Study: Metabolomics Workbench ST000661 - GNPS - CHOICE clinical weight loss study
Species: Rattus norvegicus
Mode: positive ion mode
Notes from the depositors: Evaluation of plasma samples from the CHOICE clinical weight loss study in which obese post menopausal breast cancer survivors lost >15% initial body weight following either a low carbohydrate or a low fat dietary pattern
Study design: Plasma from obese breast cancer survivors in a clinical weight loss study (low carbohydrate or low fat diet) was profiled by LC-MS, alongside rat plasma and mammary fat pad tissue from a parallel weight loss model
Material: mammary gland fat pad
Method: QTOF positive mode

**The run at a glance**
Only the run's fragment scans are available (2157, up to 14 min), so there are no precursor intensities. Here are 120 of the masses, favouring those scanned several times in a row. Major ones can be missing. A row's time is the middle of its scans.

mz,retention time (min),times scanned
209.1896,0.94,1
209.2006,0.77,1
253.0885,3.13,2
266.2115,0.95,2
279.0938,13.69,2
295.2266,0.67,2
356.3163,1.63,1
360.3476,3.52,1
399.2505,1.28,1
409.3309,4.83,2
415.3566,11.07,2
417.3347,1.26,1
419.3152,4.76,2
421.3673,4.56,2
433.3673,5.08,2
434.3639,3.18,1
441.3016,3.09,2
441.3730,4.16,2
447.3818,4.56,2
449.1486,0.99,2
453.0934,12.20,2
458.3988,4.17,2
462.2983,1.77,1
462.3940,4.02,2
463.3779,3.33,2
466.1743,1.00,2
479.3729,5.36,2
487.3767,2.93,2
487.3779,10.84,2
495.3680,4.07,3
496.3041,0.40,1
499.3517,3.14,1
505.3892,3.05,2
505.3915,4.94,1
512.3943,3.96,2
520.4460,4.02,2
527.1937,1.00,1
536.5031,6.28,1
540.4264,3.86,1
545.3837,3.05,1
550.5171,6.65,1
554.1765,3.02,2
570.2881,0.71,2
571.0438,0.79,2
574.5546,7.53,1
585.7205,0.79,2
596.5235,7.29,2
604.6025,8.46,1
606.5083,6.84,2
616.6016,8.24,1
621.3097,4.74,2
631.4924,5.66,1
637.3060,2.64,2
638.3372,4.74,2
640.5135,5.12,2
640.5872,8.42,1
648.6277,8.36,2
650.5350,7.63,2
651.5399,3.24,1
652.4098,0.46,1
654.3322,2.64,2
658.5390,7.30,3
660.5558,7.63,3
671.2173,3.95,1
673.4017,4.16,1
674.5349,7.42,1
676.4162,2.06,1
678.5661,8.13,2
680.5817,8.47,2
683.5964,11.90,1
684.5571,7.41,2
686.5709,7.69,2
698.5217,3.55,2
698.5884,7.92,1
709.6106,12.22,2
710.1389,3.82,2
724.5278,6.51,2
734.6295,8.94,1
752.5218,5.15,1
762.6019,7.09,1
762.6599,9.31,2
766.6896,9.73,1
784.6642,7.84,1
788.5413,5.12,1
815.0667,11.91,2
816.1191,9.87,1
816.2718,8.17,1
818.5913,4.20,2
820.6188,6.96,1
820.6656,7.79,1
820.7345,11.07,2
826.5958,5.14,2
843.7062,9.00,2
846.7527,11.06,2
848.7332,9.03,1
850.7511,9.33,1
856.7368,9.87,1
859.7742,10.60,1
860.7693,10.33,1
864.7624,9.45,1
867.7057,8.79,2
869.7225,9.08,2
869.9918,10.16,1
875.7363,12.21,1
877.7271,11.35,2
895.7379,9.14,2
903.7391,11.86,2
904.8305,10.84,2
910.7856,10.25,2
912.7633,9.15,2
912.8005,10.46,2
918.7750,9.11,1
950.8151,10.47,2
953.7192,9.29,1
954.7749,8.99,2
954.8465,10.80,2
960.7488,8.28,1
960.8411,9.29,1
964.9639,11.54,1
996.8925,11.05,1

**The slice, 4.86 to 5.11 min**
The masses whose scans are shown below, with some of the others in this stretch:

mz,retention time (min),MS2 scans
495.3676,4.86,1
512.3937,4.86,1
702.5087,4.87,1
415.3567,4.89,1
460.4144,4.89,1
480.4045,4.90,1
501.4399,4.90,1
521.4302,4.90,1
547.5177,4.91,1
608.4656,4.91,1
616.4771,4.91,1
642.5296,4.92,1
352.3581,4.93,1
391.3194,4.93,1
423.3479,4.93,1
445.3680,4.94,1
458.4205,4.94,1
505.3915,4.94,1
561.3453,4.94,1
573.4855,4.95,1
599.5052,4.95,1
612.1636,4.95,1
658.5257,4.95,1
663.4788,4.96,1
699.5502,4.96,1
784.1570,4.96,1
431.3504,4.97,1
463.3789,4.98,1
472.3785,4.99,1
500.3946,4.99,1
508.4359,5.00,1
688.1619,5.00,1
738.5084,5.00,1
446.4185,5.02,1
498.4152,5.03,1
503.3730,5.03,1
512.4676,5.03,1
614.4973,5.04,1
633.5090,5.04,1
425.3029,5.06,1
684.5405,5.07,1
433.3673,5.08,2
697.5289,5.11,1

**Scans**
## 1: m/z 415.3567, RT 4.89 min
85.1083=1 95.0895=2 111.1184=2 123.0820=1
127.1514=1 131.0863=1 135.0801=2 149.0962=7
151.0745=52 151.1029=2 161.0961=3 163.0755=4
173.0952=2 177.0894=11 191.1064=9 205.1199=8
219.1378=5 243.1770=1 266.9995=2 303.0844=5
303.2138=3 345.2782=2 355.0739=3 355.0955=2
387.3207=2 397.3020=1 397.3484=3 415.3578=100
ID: Ion formula C28H47O2+; adduct and structure open.

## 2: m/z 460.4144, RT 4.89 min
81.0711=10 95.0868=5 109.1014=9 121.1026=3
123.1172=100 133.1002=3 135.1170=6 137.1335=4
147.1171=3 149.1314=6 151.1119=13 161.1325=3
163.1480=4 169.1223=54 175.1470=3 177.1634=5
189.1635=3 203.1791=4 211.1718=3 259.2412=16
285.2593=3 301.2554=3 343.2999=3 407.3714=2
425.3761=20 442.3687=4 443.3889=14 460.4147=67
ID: Ion formula C30H54NO2+; adduct and structure open. Estimated probability 1.00.
Fragment ions: 109.1014 C8H13+; 123.1172 C9H15+; 135.1170 C10H15+; 137.1335 C10H17+; 151.1119 C10H15O+; 169.1223 C10H17O2+; 177.1634 C13H21+; 203.1791 C15H23+; 259.2412 C19H31+; 425.3761 C30H49O+; 443.3889 C30H51O2+; 460.4147 C30H54NO2+ (precursor)

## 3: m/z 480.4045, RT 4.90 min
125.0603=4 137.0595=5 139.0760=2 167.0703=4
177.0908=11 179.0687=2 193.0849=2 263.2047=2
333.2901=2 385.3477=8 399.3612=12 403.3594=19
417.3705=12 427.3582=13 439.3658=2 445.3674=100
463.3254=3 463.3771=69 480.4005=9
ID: Ion formula C29H54NO4+; adduct and structure open. Estimated probability 1.00.
Fragment ions: 125.0603 C7H9O2+; 137.0595 C8H9O2+; 167.0703 C9H11O3+; 177.0908 C11H13O2+; 385.3477 C27H45O+; 399.3612 C28H47O+; 403.3594 C27H47O2+; 427.3582 C29H47O2+; 445.3674 C29H49O3+; 463.3771 C29H51O4+; 480.4005 C29H54NO4+ (precursor)

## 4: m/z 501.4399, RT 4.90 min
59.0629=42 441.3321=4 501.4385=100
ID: Ion formula C32H57N2O2+; adduct and structure open. This ion alone may not settle the call.

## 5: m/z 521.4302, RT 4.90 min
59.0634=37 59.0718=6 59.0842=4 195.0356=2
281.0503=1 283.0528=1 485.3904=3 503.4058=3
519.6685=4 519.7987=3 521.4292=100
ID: Ion formula probably C31H57N2O4+. This ion alone may not settle the call.

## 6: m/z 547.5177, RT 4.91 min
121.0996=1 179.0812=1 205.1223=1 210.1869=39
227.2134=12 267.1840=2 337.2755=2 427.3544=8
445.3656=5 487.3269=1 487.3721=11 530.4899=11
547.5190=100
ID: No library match. Tentative formulas, best first: C35H67N2O2+, score 0.88. Under C35H67N2O2+: assigned ions: 227.2134 C13H27N2O+, 210.1869 C13H24NO+.

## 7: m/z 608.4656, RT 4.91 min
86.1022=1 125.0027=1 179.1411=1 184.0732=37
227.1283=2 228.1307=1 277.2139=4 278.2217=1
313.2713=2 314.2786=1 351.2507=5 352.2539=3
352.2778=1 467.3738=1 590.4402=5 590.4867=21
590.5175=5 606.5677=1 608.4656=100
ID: Ion formula probably C32H67NO7P+. A better scan would help confirm this.

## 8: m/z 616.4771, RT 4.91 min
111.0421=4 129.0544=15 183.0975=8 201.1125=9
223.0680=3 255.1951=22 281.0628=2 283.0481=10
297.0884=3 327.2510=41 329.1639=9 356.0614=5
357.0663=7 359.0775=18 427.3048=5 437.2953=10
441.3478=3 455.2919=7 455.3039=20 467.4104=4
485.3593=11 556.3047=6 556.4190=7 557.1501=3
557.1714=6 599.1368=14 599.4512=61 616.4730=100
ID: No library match. No formula scored well. Losses from the precursor: NH3 to 599.4512.

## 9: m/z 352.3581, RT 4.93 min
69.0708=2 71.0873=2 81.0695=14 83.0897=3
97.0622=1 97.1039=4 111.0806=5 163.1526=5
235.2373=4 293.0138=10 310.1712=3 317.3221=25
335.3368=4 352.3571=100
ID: Ion formula probably C23H46NO+. Estimated probability 0.66.
Fragment ions: 69.0708 C5H9+; 81.0695 C6H9+; 111.0806 C7H11O+; 317.3221 C23H41+; 352.3571 C23H46NO+ (precursor)

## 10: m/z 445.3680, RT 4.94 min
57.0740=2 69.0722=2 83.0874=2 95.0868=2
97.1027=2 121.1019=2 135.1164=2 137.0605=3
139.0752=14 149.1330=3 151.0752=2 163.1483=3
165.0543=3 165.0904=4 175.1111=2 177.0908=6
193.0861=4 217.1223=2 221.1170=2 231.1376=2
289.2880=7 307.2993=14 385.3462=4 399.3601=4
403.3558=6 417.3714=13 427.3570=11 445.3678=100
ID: Ion formula C29H49O3+; adduct and structure open. Estimated probability 0.98.
Fragment ions: 121.1019 C9H13+; 135.1164 C10H15+; 137.0605 C8H9O2+; 139.0752 C8H11O2+; 149.1330 C11H17+; 151.0752 C9H11O2+; 163.1483 C12H19+; 165.0543 C9H9O3+; 165.0904 C10H13O2+; 175.1111 C12H15O+; 177.0908 C11H13O2+; 193.0861 C11H13O3+; 217.1223 C14H17O2+; 221.1170 C13H17O3+; 231.1376 C15H19O2+; 289.2880 C21H37+; 307.2993 C21H39O+; 385.3462 C27H45O+; 399.3601 C28H47O+; 403.3558 C27H47O2+; 417.3714 C28H49O2+; 427.3570 C29H47O2+; 445.3678 C29H49O3+ (precursor)

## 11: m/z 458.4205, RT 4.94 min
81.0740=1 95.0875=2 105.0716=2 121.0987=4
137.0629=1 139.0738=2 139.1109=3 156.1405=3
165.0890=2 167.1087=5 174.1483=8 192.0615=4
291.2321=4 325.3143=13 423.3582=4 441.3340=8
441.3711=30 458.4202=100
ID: Ion formula probably C27H56NO4+.

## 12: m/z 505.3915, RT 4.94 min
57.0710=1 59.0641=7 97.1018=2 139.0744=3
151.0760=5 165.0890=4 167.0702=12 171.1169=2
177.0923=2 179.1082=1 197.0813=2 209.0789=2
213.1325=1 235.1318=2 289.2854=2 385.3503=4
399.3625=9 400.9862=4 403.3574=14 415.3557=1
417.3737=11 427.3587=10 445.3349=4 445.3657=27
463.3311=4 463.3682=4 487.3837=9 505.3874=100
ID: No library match. No formula scored well. Losses from the precursor: H2O to 487.3837. Fragments with one fitting formula: 171.1169 C13H15+, 97.1018 C7H13+, 57.0710 C4H9+.

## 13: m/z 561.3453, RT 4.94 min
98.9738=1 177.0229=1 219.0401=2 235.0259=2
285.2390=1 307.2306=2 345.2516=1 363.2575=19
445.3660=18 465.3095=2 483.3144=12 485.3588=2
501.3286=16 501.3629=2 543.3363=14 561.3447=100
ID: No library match. Tentative formulas, best first: C30H49N4O4S+, score 0.24. Losses from the precursor: H2O to 543.3363.

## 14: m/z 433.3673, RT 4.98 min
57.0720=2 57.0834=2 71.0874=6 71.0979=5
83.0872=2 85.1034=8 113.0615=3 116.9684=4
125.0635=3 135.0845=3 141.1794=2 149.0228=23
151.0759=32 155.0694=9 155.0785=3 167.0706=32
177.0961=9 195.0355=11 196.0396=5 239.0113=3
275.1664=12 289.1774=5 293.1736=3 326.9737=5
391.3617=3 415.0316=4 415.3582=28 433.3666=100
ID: Ion formula probably C28H49O3+. Estimated probability 0.87.
Structure candidates for C28H48O3 [M+H]+, most likely first: Cc1c(C)c2c(c(O)c1O)CCC(C)(CCCC(C)CCCC(C)CCCC(C)C)O2, p=17%; COc1cc2c(c(C)c1O)OC(C)(CCCC(C)CCCC(C)CCCC(C)C)CC2, p=12%; CC1=C(C)C2(O)OC(C)(CCCC(C)CCCC(C)CCCC(C)C)CCC2=CC1=O, p=7%; Cc1cc(O)c(CO)c2c1OC(C)(CCCC(C)CCCC(C)CCCC(C)C)CC2, p=4%; not listed, p=60%
Fragment ions: 151.0759 C9H11O2+; 155.0694 C8H11O3+; 167.0706 C9H11O3+; 415.3582 C28H47O2+; 433.3666 C28H49O3+ (precursor)

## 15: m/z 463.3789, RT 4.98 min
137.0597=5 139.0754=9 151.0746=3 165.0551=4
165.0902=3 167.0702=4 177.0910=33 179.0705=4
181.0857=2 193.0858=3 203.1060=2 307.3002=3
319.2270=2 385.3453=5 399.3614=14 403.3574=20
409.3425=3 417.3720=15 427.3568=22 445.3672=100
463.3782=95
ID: Ion formula C29H51O4+; adduct and structure open. Estimated probability 1.00.
Fragment ions: 137.0597 C8H9O2+; 139.0754 C8H11O2+; 165.0551 C9H9O3+; 167.0702 C9H11O3+; 177.0910 C11H13O2+; 179.0705 C10H11O3+; 385.3453 C27H45O+; 399.3614 C28H47O+; 403.3574 C27H47O2+; 417.3720 C28H49O2+; 427.3568 C29H47O2+; 445.3672 C29H49O3+; 463.3782 C29H51O4+ (precursor)

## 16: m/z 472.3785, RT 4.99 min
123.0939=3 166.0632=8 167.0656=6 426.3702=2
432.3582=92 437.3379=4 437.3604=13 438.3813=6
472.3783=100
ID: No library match. Tentative formulas, best first: C30H50NO3+, score 0.67. The first would be C30H49NO3 as [M+H]+.

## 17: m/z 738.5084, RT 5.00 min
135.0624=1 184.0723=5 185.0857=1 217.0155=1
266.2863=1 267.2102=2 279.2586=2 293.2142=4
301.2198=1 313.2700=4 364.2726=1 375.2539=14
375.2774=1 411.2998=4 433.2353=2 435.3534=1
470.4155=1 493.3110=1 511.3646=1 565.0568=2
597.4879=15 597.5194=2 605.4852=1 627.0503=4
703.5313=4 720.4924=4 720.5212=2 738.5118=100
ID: Ion formula probably C41H73NO8P+. Estimated probability 0.77. Likely class: Glycerophospholipids.
Fragment ions: 266.2863 C18H36N+; 293.2142 C21H27N+•; 375.2539 C23H35O4+; 411.2998 C23H41NO5+•; 433.2353 C21H38O7P+; 493.3110 C28H46O5P+; 597.4879 C39H65O4+; 738.5118 C41H73NO8P+ (precursor)

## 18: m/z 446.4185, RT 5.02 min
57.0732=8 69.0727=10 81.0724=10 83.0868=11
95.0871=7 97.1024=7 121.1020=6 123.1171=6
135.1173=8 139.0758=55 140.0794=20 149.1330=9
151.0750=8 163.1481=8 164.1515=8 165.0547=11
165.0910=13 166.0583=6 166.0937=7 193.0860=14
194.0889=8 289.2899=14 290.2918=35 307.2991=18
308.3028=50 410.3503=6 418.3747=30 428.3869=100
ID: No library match. No formula scored well. Fragments with one fitting formula: 163.1481 C12H19+, 149.1330 C11H17+, 135.1173 C10H15+, 123.1171 C9H15+, 121.1020 C9H13+, 97.1024 C7H13+.

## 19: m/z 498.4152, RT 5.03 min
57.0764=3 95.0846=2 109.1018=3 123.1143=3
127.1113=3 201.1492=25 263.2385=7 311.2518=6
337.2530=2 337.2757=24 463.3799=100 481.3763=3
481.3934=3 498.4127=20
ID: The fragments point to diacylglycerol: DG 8:0_18:2, C29H52O5, [M+NH4]+.
Fragment ions: 201.1492 C11H21O3+; 263.2385 C18H31O+; 337.2757 C21H37O3+; 463.3799 C29H51O4+; 498.4127 C29H56NO5+ (precursor)

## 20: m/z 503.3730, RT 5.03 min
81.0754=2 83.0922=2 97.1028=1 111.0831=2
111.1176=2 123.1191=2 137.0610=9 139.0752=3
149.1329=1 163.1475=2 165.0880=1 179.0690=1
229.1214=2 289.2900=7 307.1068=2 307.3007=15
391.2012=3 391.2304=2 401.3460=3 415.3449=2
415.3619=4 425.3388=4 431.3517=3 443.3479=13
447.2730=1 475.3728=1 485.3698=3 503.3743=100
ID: Comes out with scan 19, and together they fit one molecule, C29H52O5, as [M+NH4]+ there and [M+Na]+ here. Going by this scan only: Ion formula probably C31H51O5+. A better scan would help confirm this.

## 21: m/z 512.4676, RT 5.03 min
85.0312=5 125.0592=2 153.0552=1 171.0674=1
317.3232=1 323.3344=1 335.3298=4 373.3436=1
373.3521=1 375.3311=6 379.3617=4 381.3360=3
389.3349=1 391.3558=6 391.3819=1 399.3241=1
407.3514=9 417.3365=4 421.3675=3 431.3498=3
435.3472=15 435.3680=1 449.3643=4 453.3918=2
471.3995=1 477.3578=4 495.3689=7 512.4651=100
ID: Ion formula probably C31H62NO4+. A better scan would help confirm this.

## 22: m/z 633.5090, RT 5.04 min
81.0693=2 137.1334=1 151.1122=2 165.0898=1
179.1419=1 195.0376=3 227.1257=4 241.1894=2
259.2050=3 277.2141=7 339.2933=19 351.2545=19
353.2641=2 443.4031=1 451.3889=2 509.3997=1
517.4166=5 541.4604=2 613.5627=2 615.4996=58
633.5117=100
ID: Ion formula probably C39H69O6+. This spectrum alone may not be enough to confirm it. Estimated probability 0.64.
Fragment ions: 151.1122 C10H15O+; 259.2050 C18H27O+; 351.2545 C21H35O4+; 615.4996 C39H67O5+; 633.5117 C39H69O6+ (precursor)

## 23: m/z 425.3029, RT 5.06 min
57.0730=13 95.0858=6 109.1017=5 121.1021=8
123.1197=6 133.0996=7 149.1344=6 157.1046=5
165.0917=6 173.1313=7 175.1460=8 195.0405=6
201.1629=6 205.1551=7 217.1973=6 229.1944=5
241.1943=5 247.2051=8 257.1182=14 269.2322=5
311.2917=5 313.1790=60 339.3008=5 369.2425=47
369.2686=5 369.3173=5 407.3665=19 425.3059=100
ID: Ion formula probably C28H41O3+. A better scan would help confirm this. Estimated probability 0.69.
Fragment ions: 95.0858 C7H11+; 109.1017 C8H13+; 121.1021 C9H13+; 165.0917 C10H13O2+; 201.1629 C15H21+; 229.1944 C17H25+; 241.1943 C18H25+; 247.2051 C17H27O+; 257.1182 C16H17O3+; 313.1790 C20H25O3+; 369.2425 C24H33O3+; 369.3173 C26H41O+; 425.3059 C28H41O3+ (precursor)

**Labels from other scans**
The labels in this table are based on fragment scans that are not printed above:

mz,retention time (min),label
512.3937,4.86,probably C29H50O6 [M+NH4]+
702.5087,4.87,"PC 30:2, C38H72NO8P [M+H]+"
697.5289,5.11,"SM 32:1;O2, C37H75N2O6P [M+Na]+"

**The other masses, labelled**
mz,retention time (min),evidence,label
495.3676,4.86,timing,probably [M+H]+ of the molecule that gives 512.3937 (C29H50O6)
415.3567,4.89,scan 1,probably C28H47O2+
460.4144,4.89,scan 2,C30H54NO2+
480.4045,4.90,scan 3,C29H54NO4+
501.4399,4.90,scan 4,probably C32H57N2O2+
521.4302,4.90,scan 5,tentatively C31H57N2O4+
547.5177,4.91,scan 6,unknown
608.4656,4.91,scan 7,tentatively C32H67NO7P+
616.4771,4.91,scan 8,unknown
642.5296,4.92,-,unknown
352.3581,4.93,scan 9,tentatively C23H46NO+
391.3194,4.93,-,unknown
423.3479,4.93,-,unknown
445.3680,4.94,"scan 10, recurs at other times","C29H49O3+ (perhaps background, or a peak's tail)"
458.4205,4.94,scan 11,tentatively C27H56NO4+
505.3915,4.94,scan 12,unknown
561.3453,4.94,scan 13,unknown
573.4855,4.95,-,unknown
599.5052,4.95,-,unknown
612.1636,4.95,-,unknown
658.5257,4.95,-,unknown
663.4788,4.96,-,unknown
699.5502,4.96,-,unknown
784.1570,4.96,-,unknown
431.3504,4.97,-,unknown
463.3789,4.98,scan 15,C29H51O4+
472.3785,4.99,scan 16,unknown
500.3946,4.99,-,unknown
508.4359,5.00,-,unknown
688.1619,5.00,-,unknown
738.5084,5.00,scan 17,tentatively C41H73NO8P+
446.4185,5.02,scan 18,unknown
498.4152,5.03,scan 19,"DG 8:0_18:2, C29H52O5 [M+NH4]+"
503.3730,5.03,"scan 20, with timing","tentatively C31H51O5+, though it may just be [M+Na]+ of the molecule that gives 498.4152 (DG 8:0_18:2)"
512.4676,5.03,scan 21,tentatively C31H62NO4+
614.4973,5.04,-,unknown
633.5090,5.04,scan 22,tentatively C39H69O6+
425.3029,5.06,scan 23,tentatively C28H41O3+
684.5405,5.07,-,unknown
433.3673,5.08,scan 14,tentatively C28H49O3+

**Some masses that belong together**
- At 4.86 min, 2 masses probably come from one molecule, C29H50O6: 512.3937 [M+NH4]+ and 495.3676 [M+H]+.